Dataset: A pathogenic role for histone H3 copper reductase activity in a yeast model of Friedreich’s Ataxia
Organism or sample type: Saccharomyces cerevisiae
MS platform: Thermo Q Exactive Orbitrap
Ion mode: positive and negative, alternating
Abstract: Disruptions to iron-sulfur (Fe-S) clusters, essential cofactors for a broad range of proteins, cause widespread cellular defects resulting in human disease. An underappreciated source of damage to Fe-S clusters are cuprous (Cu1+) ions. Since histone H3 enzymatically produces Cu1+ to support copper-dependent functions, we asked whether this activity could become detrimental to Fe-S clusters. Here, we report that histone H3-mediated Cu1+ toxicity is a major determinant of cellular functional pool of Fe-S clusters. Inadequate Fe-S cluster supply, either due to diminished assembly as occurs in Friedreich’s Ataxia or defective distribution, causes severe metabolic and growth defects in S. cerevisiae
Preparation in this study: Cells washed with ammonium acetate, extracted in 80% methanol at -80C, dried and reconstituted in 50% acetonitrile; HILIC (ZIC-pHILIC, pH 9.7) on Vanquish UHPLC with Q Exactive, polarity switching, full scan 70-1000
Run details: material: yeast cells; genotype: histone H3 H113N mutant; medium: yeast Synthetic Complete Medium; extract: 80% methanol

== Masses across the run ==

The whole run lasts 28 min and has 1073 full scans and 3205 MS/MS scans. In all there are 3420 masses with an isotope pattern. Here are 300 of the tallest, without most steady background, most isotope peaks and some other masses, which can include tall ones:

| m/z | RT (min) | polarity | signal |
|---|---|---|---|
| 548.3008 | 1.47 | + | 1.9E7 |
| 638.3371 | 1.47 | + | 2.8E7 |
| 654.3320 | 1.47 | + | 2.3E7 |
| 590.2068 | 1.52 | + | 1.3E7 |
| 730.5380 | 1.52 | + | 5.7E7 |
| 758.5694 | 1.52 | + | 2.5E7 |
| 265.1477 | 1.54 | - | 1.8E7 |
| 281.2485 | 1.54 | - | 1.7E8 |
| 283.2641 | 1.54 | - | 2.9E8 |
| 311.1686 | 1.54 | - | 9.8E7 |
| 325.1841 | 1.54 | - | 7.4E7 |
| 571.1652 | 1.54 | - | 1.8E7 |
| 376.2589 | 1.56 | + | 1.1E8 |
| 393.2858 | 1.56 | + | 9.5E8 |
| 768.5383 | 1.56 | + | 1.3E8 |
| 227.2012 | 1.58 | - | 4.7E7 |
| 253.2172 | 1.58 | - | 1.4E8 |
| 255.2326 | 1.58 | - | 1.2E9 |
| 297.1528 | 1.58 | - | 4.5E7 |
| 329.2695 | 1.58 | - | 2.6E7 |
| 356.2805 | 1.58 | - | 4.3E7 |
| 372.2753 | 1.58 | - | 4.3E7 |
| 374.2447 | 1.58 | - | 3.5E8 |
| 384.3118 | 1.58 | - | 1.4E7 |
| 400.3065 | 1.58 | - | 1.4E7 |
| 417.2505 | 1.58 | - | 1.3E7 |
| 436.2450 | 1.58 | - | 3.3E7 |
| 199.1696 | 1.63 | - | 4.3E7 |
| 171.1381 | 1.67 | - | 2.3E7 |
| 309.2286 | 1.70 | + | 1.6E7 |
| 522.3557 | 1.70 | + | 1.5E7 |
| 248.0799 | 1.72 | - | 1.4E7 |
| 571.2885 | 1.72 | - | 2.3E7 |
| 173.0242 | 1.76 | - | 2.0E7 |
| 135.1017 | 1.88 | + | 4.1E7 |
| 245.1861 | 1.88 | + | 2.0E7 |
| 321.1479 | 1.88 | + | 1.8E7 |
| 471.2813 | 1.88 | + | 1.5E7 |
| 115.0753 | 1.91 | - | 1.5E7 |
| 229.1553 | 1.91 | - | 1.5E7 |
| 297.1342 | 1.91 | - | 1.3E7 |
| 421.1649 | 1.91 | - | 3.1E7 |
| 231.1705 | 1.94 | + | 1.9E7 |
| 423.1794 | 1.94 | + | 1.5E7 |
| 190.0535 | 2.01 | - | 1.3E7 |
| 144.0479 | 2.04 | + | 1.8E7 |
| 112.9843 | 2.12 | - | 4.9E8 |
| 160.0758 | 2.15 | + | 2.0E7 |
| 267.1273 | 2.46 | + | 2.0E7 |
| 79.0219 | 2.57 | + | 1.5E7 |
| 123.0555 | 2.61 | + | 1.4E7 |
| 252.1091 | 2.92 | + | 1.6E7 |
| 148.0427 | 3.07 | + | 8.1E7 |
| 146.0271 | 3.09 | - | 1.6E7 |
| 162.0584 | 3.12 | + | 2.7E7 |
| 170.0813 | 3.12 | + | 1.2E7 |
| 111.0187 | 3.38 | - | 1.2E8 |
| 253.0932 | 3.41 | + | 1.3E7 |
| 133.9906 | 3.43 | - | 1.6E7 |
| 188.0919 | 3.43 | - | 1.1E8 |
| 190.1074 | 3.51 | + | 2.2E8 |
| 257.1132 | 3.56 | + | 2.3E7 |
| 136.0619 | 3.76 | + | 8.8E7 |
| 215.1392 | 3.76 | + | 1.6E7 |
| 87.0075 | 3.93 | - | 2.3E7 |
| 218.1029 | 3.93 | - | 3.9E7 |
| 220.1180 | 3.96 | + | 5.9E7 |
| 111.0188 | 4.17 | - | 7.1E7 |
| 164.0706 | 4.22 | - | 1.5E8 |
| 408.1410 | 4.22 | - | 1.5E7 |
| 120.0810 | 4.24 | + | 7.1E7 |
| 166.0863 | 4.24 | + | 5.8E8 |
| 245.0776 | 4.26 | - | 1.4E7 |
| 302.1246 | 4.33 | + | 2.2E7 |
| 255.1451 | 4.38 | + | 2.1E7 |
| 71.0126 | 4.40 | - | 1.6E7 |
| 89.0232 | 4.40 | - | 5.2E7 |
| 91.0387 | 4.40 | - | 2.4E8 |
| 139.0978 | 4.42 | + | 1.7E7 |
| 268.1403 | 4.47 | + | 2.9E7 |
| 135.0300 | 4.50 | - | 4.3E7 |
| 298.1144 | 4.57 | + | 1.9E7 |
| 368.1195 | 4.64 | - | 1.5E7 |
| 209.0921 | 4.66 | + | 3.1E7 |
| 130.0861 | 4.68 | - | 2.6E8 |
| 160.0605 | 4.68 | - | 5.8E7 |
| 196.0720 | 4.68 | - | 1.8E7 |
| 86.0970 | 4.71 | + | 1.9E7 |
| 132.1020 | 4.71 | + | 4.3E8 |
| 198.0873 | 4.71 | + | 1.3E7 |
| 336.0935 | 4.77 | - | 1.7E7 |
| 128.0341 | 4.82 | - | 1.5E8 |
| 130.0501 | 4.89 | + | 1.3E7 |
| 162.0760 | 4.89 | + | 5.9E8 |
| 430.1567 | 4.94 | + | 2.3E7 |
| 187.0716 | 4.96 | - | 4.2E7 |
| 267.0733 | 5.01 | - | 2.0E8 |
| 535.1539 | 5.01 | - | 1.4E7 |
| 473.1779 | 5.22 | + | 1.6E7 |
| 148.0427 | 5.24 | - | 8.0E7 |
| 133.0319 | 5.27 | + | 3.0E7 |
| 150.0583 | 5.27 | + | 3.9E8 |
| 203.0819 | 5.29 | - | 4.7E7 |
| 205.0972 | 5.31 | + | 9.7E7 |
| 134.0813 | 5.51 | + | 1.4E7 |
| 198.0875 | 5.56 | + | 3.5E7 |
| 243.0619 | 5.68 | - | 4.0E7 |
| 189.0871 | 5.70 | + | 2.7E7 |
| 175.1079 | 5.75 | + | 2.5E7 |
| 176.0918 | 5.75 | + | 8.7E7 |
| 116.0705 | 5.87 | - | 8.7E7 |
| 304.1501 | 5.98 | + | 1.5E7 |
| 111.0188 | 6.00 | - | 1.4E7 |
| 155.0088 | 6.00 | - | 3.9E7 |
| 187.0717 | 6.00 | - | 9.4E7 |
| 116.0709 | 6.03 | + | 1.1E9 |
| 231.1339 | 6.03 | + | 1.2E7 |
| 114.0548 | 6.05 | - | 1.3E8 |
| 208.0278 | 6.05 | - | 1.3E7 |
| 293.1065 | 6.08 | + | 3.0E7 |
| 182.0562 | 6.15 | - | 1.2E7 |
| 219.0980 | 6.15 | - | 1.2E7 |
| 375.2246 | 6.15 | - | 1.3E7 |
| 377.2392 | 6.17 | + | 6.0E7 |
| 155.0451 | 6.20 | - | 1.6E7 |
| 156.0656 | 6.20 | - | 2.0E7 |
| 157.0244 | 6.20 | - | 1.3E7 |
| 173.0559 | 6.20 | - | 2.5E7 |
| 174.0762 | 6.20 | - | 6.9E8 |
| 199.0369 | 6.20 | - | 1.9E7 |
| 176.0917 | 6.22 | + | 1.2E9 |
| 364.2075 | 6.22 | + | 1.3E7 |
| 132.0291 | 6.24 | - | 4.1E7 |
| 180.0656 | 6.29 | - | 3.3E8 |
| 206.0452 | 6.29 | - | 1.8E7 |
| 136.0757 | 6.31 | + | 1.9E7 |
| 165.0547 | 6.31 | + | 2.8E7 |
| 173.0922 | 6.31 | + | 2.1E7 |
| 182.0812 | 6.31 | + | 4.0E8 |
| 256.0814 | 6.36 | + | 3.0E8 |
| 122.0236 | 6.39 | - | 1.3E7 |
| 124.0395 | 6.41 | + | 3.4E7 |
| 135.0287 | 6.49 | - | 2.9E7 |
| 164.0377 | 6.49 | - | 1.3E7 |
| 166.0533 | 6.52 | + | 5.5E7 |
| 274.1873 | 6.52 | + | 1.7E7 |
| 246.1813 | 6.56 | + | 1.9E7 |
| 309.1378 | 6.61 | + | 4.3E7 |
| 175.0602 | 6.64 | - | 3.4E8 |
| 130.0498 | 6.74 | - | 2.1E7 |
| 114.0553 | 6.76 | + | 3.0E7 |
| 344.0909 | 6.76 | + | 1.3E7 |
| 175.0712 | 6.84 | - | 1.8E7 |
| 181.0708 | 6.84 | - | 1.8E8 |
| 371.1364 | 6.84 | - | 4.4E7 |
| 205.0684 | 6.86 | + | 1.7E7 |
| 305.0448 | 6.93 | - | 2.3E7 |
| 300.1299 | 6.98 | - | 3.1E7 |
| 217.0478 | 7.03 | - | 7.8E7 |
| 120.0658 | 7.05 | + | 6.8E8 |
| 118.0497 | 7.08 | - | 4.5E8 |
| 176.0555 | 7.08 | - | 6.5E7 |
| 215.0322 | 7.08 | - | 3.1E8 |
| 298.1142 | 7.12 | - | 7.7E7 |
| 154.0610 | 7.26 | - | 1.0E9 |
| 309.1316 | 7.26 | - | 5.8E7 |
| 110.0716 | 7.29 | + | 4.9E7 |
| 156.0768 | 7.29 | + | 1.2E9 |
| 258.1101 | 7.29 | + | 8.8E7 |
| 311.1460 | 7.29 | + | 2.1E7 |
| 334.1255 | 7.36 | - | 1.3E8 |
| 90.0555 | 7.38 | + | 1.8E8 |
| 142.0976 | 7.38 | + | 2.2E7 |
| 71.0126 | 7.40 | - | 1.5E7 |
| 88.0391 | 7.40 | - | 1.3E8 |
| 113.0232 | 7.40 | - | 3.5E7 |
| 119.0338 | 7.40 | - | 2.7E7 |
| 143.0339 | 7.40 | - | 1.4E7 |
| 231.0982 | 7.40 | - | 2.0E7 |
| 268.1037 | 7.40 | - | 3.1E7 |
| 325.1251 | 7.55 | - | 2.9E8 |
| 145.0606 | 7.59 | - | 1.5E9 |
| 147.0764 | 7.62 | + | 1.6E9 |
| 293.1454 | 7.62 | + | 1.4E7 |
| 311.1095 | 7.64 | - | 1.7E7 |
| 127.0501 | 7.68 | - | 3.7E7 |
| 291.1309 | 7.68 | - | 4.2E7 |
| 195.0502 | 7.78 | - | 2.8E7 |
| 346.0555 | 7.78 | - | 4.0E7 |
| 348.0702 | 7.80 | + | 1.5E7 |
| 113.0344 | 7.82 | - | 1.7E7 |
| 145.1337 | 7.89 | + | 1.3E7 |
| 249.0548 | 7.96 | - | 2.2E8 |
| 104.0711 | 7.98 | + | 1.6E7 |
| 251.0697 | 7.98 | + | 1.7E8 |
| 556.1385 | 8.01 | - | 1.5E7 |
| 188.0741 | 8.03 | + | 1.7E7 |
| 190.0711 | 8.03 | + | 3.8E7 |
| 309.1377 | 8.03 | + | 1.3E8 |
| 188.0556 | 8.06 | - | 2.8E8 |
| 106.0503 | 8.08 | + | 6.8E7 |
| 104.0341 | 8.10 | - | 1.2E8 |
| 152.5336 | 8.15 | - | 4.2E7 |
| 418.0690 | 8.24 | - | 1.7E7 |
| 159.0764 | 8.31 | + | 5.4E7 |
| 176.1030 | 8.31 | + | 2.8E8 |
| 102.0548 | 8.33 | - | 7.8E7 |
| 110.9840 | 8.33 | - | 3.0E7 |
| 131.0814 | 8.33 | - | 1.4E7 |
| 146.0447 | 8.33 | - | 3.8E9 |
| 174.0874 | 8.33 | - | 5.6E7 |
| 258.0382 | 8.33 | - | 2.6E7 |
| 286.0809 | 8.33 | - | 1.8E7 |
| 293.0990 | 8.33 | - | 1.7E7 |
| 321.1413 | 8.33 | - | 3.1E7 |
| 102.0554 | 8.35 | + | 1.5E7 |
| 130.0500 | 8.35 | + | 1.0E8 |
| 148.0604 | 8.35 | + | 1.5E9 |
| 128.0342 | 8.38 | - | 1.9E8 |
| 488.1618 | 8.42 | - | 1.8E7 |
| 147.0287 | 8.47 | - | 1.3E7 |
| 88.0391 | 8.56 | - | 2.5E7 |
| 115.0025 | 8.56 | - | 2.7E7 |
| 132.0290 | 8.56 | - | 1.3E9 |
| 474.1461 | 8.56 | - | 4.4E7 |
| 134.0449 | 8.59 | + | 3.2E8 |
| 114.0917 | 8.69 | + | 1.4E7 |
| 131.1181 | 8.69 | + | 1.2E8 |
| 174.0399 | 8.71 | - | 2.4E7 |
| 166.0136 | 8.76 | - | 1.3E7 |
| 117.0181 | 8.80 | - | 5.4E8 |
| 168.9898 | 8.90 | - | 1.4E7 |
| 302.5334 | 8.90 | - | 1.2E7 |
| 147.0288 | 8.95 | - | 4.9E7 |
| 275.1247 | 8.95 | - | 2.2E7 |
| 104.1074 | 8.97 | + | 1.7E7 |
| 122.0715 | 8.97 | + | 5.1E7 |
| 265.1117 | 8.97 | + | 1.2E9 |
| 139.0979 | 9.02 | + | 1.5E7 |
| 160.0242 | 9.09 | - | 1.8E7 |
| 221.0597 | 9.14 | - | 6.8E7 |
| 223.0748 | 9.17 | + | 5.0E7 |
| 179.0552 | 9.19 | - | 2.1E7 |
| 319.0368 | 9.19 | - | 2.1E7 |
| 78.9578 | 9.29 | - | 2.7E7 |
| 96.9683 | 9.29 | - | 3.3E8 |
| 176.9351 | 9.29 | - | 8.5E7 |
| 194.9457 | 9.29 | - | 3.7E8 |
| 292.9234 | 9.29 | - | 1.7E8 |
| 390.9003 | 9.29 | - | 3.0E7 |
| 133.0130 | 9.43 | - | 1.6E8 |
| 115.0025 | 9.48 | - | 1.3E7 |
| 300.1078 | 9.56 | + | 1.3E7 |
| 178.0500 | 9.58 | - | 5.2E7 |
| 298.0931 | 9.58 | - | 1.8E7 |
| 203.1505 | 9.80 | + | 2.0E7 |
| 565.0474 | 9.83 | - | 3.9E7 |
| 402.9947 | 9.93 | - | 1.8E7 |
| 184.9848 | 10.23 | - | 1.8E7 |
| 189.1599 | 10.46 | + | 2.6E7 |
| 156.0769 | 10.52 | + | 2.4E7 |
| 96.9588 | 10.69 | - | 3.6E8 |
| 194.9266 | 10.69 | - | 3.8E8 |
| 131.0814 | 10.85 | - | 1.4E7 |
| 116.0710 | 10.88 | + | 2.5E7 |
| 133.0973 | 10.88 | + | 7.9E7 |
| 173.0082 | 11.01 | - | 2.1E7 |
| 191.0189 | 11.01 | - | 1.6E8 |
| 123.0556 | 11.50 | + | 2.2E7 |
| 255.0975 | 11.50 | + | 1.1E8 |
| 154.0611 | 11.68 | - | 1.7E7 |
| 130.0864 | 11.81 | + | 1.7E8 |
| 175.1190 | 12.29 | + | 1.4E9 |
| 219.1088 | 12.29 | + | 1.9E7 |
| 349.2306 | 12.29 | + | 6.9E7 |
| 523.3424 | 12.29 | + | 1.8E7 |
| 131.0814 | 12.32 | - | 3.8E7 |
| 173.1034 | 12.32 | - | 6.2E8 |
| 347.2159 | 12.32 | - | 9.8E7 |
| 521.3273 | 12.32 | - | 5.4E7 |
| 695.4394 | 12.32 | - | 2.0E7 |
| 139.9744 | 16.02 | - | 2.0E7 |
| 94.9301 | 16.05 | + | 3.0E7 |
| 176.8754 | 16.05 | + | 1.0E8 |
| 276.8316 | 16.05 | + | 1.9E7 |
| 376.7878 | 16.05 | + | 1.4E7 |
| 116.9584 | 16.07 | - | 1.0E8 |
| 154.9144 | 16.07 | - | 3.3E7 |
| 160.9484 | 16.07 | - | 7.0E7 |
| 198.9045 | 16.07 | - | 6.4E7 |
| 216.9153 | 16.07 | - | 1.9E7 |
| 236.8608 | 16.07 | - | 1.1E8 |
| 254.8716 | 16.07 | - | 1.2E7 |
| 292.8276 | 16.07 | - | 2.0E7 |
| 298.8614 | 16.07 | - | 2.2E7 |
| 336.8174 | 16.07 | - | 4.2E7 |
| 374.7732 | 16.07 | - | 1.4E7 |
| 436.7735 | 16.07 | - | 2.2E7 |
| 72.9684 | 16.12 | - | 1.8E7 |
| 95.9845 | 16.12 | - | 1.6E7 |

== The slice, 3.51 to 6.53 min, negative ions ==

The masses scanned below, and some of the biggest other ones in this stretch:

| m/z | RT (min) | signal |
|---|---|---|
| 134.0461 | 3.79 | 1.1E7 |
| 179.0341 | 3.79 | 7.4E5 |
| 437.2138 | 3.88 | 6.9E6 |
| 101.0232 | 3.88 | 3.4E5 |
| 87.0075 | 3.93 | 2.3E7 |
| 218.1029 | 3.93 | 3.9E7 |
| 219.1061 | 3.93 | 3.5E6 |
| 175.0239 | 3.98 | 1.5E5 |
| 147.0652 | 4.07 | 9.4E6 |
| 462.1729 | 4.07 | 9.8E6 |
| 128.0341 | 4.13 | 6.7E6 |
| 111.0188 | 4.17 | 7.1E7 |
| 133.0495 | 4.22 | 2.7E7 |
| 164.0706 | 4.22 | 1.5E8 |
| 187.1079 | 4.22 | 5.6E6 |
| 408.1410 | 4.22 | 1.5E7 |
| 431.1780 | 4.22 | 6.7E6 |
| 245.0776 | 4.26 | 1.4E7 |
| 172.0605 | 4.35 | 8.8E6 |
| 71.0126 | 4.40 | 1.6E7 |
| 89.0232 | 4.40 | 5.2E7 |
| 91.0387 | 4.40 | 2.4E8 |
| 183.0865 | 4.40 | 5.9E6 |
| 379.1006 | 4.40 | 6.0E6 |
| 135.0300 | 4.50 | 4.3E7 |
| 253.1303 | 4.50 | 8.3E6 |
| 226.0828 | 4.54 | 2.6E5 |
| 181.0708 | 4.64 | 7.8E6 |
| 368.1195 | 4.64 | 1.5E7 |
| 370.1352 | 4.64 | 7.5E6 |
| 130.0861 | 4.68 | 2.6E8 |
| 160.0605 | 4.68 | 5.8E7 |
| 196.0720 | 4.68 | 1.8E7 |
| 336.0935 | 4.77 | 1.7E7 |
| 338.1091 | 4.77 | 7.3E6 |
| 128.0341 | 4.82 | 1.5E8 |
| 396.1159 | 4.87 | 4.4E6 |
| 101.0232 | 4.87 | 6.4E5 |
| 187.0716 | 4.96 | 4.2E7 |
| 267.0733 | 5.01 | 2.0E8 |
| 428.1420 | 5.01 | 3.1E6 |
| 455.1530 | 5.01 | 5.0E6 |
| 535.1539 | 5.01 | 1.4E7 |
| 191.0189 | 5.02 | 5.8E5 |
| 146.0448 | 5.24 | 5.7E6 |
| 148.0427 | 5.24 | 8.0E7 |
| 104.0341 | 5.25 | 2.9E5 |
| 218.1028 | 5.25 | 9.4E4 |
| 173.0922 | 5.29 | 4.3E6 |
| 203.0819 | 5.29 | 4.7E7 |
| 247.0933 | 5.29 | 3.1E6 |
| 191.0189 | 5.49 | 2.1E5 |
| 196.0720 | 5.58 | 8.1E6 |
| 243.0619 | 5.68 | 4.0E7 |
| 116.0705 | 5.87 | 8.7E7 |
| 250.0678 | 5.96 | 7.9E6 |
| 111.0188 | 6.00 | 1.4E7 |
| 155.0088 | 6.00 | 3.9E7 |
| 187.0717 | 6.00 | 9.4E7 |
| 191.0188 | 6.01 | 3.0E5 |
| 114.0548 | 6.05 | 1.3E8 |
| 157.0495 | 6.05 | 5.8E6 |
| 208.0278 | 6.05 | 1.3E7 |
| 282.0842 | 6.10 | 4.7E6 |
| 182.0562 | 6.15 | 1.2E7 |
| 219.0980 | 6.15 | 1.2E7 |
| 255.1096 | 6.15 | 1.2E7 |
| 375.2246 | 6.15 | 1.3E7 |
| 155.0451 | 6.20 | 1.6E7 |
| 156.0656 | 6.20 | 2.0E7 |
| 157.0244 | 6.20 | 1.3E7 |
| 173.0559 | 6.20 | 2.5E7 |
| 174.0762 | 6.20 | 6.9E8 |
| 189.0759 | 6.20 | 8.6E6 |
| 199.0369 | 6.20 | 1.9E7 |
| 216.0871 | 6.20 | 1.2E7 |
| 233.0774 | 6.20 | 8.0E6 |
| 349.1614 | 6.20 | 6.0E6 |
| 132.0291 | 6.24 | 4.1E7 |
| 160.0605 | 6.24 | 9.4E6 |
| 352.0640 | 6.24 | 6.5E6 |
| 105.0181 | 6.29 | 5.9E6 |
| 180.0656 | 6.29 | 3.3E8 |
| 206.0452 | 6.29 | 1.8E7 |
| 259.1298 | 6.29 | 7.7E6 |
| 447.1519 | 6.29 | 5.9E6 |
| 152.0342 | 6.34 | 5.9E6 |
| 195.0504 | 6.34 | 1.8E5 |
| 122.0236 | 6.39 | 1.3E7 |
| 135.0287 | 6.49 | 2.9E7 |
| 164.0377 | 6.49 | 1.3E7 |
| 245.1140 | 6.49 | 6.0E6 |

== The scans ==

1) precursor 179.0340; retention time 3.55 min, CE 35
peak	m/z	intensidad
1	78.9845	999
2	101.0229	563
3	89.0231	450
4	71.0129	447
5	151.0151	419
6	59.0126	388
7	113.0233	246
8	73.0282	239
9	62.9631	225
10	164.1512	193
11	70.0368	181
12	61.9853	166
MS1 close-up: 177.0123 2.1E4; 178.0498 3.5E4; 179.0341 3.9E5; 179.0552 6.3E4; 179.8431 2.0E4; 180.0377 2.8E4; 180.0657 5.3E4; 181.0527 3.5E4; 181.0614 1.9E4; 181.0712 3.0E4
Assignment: Best ion formula, uncertain: C9H7O4-. This spectrum alone may not be enough to confirm it.

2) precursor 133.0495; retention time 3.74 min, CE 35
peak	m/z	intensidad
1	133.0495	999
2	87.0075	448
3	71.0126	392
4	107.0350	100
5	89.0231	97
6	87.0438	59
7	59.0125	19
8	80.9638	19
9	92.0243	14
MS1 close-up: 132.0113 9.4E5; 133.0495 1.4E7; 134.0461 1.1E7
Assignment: Mass differences fit CH2O2 to 87.0438, C2H6O to 87.0075. Small ions: 107.0350 C3H7O4-.

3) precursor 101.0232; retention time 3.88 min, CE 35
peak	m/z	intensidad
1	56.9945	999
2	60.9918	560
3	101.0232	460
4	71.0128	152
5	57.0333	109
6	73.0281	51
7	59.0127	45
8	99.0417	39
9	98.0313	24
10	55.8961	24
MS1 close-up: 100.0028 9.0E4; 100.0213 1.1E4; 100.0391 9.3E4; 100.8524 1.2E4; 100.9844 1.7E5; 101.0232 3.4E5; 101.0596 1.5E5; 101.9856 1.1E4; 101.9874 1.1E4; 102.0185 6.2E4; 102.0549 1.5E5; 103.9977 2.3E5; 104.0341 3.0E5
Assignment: No confident match or formula. The spectrum may be mixed.

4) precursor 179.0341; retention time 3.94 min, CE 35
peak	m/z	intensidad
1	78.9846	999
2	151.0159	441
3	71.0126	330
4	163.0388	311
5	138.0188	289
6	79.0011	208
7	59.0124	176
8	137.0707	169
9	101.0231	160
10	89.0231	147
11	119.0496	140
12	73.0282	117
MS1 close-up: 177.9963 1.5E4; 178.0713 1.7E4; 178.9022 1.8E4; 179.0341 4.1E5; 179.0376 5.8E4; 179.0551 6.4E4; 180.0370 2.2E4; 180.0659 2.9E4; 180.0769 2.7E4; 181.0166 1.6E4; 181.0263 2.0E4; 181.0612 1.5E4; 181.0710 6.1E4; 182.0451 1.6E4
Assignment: Best ion formula, uncertain: C9H7O4-. This spectrum alone may not be enough to confirm it. Much of the strong signal is not assigned to this ion.

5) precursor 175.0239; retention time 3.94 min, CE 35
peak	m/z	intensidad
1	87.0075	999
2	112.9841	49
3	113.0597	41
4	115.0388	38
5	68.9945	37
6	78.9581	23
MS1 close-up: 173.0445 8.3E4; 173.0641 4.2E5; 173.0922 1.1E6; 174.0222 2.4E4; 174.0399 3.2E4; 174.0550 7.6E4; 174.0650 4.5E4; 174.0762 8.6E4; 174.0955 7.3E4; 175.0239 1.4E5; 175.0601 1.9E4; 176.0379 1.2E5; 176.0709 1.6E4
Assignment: Composition C6H7O6-; not identified further.

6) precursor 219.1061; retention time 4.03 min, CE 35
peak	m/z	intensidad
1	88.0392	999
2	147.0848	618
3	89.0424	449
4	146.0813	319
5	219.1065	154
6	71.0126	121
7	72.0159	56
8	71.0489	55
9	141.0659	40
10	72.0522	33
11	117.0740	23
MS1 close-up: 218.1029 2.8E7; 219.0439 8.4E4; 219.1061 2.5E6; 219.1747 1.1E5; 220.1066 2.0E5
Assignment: Best ion formula, uncertain: C9H16NO5-. What was isolated is the M+1 isotope of that ion.

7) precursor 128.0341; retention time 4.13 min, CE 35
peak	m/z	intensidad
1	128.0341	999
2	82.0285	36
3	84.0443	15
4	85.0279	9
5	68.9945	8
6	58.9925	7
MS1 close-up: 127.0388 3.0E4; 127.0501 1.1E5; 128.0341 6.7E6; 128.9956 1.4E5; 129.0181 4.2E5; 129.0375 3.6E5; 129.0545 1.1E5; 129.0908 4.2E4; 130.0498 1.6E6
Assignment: Mass differences fit HNCO to 85.0279, CO2 to 84.0443, CH2O2 to 82.0285.

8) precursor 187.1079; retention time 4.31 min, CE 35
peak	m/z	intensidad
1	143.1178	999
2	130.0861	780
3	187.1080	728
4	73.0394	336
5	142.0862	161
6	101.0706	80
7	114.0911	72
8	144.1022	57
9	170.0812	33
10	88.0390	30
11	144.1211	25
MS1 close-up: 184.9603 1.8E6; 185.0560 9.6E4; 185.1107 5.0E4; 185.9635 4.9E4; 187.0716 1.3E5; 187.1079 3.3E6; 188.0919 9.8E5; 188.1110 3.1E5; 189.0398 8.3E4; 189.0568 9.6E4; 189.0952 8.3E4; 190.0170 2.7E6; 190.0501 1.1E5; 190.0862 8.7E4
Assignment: Best ion formula, uncertain: C8H15N2O3-. This spectrum alone may not be enough to confirm it.

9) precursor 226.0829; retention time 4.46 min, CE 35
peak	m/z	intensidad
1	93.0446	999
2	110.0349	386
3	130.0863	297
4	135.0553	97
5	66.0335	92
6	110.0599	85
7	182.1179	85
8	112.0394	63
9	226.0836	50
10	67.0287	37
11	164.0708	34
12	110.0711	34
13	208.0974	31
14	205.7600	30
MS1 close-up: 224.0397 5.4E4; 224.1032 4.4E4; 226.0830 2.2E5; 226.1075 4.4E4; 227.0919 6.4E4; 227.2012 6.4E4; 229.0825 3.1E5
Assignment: Likely Deoxycytidine, N=c1ccn(C2CC(O)C(CO)O2)c(O)n1 (C9H13N3O4, [M-H]-).

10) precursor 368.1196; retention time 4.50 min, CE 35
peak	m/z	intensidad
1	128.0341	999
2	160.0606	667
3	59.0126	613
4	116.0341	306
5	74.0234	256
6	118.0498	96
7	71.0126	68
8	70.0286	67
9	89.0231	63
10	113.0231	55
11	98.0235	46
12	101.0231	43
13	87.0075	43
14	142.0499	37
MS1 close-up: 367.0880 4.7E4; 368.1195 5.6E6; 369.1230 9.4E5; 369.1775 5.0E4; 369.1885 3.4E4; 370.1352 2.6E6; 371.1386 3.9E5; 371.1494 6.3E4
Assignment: Best ion formula, uncertain: C13H22NO11-.

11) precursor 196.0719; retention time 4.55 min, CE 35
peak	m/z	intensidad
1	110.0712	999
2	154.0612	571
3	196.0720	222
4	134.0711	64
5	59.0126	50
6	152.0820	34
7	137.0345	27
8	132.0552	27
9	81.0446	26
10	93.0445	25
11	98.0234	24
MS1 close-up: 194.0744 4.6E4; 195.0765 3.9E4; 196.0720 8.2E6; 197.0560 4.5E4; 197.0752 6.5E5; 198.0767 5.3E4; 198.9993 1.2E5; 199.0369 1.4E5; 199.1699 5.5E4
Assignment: Composition C8H10N3O3-; not identified further.

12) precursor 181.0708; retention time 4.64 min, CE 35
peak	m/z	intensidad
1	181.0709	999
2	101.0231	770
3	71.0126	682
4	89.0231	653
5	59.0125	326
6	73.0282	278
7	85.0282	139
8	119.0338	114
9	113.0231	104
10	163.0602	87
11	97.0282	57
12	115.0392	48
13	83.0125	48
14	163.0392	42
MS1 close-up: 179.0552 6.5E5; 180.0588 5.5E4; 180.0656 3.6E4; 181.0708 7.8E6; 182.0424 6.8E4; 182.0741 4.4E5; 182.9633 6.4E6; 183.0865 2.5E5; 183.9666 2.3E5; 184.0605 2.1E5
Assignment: Best ion formula, uncertain: C6H13O6-. This spectrum alone may not be enough to confirm it.

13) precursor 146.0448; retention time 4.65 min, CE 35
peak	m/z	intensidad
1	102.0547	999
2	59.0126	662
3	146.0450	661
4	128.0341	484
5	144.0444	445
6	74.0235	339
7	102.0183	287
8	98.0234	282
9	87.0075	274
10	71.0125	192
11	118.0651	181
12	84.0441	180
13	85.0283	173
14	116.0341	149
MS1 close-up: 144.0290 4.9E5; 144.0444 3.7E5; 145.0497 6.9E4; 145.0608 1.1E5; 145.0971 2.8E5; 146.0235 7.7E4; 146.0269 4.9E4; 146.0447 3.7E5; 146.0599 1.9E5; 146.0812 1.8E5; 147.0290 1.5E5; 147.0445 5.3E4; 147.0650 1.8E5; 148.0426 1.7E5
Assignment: Mass differences fit H2O to 128.0341, CO2 to 102.0547. The spectrum may be mixed.

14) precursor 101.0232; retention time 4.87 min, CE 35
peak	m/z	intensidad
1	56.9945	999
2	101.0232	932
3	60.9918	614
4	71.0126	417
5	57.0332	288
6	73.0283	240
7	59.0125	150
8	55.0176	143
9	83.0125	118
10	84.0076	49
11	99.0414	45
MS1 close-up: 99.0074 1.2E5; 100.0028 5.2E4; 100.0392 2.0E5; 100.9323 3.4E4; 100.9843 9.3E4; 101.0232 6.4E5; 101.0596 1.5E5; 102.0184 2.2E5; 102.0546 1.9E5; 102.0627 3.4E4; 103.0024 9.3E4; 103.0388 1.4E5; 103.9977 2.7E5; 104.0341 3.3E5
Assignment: Mass differences fit CO to 73.0283, CH2O to 71.0126, C2H2O to 59.0125, CO2 to 57.0332.

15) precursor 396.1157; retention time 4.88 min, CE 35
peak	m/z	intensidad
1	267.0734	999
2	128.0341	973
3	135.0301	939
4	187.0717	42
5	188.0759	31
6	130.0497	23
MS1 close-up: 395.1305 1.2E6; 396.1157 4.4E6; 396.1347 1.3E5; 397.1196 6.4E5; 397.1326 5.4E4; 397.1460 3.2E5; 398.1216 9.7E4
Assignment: Mass differences fit C5H7NO3 to 267.0734.

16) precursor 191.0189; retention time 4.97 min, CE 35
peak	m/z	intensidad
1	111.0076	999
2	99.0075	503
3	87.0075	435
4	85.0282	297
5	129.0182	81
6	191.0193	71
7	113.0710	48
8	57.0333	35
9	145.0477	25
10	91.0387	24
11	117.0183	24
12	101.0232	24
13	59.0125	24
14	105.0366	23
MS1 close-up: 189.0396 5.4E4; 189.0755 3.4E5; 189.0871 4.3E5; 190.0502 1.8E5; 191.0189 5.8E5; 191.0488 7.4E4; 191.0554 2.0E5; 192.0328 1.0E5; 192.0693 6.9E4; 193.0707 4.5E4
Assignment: Best ion formula, uncertain: C6H7O7-. This spectrum alone may not be enough to confirm it.

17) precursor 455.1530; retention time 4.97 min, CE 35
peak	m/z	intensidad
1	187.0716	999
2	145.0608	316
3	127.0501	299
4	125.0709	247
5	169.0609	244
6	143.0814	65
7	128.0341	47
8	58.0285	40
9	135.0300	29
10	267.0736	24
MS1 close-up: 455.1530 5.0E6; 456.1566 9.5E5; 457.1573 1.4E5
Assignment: Unknown.

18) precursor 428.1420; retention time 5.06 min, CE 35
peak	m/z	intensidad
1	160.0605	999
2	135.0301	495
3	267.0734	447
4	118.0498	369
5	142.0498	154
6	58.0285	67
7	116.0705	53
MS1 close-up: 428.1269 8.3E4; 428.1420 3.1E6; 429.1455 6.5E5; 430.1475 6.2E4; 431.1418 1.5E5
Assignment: No confident match or formula.

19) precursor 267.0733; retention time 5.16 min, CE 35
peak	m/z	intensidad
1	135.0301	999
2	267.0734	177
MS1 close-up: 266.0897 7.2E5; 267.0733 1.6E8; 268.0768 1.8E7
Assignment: Tentatively Inosine, O=c1nc[nH]c2c1ncn2C1OC(CO)C(O)C1O (C10H12N4O5, [M-H]-). A better scan would help confirm this.
Candidates for C10H12N4O5 [M-H]-, with the chance of each:
Inosine, O=c1nc[nH]c2c1ncn2C1OC(CO)C(O)C1O, p=0.68
Allopurinol riboside, OCC1OC(n2ncc3c(O)ncnc32)C(O)C1O, p=0.05
something else, p=0.27
Peaks:
135.0301 = C4H7O5- (C6H4N4 lost)
267.0734 = C10H11N4O5- precursor

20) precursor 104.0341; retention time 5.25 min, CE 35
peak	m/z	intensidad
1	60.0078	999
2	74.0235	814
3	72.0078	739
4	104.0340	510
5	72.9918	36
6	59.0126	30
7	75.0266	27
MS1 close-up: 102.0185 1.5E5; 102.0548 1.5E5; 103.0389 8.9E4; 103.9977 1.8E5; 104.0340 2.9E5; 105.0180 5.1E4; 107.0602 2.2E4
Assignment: Mass differences fit CH2O to 74.0235, CH4O to 72.0078.

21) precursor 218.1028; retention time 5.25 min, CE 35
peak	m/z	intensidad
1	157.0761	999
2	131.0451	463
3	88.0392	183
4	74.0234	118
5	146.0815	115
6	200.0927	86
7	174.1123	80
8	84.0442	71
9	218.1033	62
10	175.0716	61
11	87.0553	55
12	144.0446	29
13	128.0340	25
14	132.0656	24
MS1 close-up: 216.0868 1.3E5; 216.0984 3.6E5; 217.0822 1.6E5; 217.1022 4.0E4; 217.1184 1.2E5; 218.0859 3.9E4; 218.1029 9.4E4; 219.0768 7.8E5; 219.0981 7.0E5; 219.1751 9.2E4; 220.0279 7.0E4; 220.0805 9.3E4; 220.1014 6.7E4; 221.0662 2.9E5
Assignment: Best ion formula, uncertain: C9H16NO5-. Much of the strong signal is not assigned to this ion.

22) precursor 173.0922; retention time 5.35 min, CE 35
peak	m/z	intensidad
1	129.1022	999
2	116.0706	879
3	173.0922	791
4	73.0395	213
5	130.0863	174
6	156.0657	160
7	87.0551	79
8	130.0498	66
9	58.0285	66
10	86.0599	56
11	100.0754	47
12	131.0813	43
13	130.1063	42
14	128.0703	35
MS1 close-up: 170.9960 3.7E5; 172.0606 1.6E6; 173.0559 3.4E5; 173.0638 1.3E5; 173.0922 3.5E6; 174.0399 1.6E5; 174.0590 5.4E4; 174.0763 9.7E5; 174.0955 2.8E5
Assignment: Best ion formula, uncertain: C7H13N2O3-. Another ion of the same compound would help confirm this.

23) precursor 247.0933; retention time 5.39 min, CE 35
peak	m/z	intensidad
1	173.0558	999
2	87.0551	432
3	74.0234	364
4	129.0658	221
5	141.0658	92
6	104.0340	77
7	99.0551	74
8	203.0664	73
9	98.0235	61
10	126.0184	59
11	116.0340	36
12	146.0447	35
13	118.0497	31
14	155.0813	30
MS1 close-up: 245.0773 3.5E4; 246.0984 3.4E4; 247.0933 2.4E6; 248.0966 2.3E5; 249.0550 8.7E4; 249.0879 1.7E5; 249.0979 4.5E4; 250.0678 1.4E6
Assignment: Best ion formula, uncertain: C9H15N2O6-. Another ion of the same compound would help confirm this.

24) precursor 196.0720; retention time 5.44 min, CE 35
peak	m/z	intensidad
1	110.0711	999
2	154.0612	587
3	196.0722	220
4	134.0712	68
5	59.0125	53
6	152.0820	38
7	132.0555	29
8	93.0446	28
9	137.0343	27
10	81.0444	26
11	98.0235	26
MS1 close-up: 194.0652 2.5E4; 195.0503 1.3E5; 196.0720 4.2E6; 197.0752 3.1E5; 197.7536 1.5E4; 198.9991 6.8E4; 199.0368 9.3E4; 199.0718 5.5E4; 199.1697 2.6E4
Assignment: Composition C8H10N3O3-; not identified further.

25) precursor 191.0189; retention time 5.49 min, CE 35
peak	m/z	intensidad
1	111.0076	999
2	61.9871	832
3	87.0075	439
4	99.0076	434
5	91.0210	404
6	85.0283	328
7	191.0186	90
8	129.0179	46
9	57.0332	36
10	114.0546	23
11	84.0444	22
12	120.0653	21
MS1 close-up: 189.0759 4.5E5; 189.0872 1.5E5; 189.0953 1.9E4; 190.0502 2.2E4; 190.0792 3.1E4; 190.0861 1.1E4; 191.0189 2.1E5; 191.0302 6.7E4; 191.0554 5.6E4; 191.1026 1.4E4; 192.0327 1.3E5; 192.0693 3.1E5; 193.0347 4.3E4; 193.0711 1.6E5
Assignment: Best ion formula, uncertain: C6H7O7-. This spectrum alone may not be enough to confirm it.

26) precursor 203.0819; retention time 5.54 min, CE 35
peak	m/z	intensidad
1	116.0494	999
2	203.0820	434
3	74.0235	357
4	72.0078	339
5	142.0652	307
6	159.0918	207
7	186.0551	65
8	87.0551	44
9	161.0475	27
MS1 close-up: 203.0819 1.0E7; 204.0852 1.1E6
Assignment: Best ion formula, uncertain: C11H11N2O2-. This spectrum alone may not be enough to confirm it.

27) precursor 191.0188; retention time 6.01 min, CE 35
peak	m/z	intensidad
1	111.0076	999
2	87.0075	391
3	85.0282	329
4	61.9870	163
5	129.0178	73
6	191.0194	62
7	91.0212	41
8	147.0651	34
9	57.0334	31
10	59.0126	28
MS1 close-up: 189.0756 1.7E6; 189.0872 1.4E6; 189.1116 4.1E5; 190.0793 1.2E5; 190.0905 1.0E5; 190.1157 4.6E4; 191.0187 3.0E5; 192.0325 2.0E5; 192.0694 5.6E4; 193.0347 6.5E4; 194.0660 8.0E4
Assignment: Best ion formula, uncertain: C6H7O7-. This spectrum alone may not be enough to confirm it.

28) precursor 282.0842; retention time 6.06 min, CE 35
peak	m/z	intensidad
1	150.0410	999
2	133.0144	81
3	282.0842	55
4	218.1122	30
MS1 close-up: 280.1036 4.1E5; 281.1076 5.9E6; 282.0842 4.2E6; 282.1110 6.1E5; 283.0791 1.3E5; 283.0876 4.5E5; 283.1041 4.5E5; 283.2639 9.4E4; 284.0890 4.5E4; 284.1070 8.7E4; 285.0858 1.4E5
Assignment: Likely Guanosine, Nc1nc2c(ncn2C2OC(CO)C(O)C2O)c(=O)[nH]1 (C10H13N5O5, [M-H]-). Likely class: Purine nucleosides.
Candidates for C10H13N5O5 [M-H]-, with the chance of each:
Guanosine, Nc1nc2c(ncn2C2OC(CO)C(O)C2O)c(=O)[nH]1, p=0.82
something else, p=0.18
Peaks:
133.0144 = C4H5O5- (C6H7N5 lost)
150.0410 = C4H8NO5- (C6H4N4 lost)
282.0842 = C10H12N5O5- precursor

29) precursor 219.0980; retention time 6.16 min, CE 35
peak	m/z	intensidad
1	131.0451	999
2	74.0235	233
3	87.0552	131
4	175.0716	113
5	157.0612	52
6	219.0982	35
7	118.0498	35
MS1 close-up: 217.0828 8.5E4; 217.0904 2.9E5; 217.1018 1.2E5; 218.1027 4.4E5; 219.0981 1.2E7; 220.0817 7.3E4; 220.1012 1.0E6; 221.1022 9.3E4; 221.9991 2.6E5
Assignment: Mass differences fit C5H8O4 to 87.0552. Small ions: 157.0612 C6H9N2O3-.

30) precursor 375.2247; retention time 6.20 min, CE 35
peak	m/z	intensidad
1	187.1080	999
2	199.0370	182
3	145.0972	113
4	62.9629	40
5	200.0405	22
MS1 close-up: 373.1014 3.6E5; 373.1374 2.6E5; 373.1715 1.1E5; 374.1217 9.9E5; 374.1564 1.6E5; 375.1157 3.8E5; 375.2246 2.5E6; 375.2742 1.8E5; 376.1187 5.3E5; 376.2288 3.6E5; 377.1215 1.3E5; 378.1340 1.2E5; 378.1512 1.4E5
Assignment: The ion at 187.1080 would be the monomer if this is a proton-bound dimer. Tentative formulas, best first: C16H31N4O6-, score 0.15.

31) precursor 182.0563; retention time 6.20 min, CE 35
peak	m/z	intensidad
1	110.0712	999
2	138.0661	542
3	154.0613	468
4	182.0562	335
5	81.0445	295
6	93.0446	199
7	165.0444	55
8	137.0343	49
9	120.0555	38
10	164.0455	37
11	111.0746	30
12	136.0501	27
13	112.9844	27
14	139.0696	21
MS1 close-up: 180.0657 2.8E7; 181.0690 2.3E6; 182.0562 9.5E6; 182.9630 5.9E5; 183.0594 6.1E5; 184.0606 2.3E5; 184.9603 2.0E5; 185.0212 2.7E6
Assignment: Mass differences fit CO to 154.0613, CO2 to 138.0661.

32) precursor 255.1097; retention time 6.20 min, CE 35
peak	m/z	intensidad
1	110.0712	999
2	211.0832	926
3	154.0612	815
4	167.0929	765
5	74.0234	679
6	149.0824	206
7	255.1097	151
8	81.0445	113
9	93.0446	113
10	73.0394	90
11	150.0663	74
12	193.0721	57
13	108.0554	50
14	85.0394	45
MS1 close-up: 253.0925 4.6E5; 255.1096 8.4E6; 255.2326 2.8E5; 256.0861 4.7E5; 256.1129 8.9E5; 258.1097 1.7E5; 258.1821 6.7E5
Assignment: Best ion formula, uncertain: C10H15N4O4-. This spectrum alone may not be enough to confirm it.

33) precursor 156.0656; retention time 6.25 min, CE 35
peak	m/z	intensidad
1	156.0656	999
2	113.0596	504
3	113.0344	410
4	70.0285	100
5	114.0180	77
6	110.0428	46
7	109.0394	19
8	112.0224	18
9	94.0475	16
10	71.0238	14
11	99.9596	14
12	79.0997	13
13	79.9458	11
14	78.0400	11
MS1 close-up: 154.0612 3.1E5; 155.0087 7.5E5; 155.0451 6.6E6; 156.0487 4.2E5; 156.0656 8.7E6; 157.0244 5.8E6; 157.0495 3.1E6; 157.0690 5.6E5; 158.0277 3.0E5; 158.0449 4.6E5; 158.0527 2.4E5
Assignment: Mass differences fit C3H6 to 114.0180, HNCO to 113.0596.

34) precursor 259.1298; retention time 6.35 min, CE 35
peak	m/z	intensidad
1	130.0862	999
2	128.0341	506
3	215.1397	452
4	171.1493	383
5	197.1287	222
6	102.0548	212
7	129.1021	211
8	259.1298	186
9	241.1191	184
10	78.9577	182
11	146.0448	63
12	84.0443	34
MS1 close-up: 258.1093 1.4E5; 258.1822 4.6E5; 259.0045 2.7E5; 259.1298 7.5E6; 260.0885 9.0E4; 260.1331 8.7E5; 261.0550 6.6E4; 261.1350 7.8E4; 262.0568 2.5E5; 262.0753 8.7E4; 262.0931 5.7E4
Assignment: Best ion formula, uncertain: C11H19N2O5-. This spectrum alone may not be enough to confirm it.

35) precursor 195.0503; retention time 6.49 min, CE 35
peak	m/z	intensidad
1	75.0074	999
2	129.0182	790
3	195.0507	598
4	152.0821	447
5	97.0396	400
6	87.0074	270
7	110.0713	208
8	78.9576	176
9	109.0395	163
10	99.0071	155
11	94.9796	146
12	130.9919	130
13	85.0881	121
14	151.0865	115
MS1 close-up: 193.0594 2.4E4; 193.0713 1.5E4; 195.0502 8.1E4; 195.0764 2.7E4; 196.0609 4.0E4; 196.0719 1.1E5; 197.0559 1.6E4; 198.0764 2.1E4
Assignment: Best ion formula, uncertain: C6H11O7-.

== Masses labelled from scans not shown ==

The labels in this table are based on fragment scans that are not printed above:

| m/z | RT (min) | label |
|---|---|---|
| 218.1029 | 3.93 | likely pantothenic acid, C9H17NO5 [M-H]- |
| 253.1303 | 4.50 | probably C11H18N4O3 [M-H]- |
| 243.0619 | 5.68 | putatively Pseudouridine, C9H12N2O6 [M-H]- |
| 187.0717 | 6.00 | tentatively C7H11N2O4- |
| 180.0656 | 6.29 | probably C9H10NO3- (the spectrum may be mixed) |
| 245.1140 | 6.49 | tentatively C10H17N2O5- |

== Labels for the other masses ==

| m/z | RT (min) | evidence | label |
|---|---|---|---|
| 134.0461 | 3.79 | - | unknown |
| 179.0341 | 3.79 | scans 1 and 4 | tentatively C9H7O4- |
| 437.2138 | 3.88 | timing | probably [2M-H]- of the molecule that gives 218.1029 (likely pantothenic acid) |
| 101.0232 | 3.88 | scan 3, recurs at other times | unknown (perhaps background, or a peak's tail) |
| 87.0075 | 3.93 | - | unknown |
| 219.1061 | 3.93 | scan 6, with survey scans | probably an isotope peak of 218.1029 |
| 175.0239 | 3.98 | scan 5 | probably C6H7O6- |
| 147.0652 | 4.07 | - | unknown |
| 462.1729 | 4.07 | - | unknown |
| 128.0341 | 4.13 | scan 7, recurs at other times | unknown (perhaps background, or a peak's tail) |
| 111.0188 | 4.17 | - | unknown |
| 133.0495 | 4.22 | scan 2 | unknown |
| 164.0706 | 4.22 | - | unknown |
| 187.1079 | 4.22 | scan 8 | tentatively C8H15N2O3- |
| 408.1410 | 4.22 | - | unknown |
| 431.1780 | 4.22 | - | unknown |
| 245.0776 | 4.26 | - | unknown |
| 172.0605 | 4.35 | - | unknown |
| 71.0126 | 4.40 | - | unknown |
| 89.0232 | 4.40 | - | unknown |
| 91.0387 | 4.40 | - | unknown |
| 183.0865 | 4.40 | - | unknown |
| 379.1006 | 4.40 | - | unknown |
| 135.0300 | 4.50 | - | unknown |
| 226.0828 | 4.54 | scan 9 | likely Deoxycytidine, C9H13N3O4 [M-H]- |
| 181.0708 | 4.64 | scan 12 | tentatively C6H13O6- |
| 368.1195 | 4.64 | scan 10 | tentatively C13H22NO11- |
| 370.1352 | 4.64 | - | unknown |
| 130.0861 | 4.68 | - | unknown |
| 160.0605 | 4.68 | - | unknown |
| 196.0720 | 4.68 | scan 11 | probably C8H10N3O3- |
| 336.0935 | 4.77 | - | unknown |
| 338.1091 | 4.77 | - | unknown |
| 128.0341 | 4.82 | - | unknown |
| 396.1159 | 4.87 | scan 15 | unknown |
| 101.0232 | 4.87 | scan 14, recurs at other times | unknown (perhaps background, or a peak's tail) |
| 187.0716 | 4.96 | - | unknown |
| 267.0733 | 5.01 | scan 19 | tentatively Inosine, C10H12N4O5 [M-H]- |
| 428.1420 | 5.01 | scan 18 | unknown |
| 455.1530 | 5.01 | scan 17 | unknown |
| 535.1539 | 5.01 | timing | probably [2M-H]- of the molecule that gives 267.0733 (tentatively Inosine) |
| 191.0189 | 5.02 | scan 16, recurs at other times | tentatively C6H7O7- (perhaps background, or a peak's tail) |
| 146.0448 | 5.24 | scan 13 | unknown |
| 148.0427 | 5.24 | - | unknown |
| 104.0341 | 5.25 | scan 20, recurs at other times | unknown (perhaps background, or a peak's tail) |
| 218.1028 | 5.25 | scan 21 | tentatively C9H16NO5- (the spectrum may be mixed) |
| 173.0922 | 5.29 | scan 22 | tentatively C7H13N2O3- |
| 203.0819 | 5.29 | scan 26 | tentatively C11H11N2O2- |
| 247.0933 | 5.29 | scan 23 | tentatively C9H15N2O6- |
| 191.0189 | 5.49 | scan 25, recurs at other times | tentatively C6H7O7- (perhaps background, or a peak's tail) |
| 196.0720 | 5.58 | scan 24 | probably C8H10N3O3- |
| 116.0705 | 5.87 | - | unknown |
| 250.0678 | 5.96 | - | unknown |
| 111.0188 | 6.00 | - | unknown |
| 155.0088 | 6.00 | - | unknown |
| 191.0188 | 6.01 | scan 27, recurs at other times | tentatively C6H7O7- (perhaps background, or a peak's tail) |
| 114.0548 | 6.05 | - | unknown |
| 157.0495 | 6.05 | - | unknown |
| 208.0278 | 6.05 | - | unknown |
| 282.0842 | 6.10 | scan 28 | likely Guanosine, C10H13N5O5 [M-H]- |
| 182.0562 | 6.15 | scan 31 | unknown |
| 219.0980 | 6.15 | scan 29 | unknown |
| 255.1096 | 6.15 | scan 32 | tentatively C10H15N4O4- |
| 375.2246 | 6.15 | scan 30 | unknown |
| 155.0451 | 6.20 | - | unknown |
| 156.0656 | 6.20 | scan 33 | unknown |
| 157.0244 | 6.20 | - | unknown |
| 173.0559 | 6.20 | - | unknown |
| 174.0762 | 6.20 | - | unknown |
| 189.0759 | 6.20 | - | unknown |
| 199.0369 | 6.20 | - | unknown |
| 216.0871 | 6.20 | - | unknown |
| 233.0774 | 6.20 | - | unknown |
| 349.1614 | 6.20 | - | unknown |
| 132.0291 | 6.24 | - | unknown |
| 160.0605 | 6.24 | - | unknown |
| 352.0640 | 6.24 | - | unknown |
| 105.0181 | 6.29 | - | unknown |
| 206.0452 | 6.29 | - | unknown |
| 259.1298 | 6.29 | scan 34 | tentatively C11H19N2O5- |
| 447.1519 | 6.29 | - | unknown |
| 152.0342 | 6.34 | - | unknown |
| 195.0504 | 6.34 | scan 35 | tentatively C6H11O7- |
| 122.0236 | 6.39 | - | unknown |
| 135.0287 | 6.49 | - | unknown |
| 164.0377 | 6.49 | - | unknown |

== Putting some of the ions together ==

- At 3.93 min, 2 masses probably come from one molecule, likely pantothenic acid (C9H17NO5): 218.1029 [M-H]- and 437.2138 [2M-H]-.
- At 5.01 min, 2 masses probably come from one molecule, tentatively Inosine (C10H12N4O5): 267.0733 [M-H]- and 535.1539 [2M-H]-.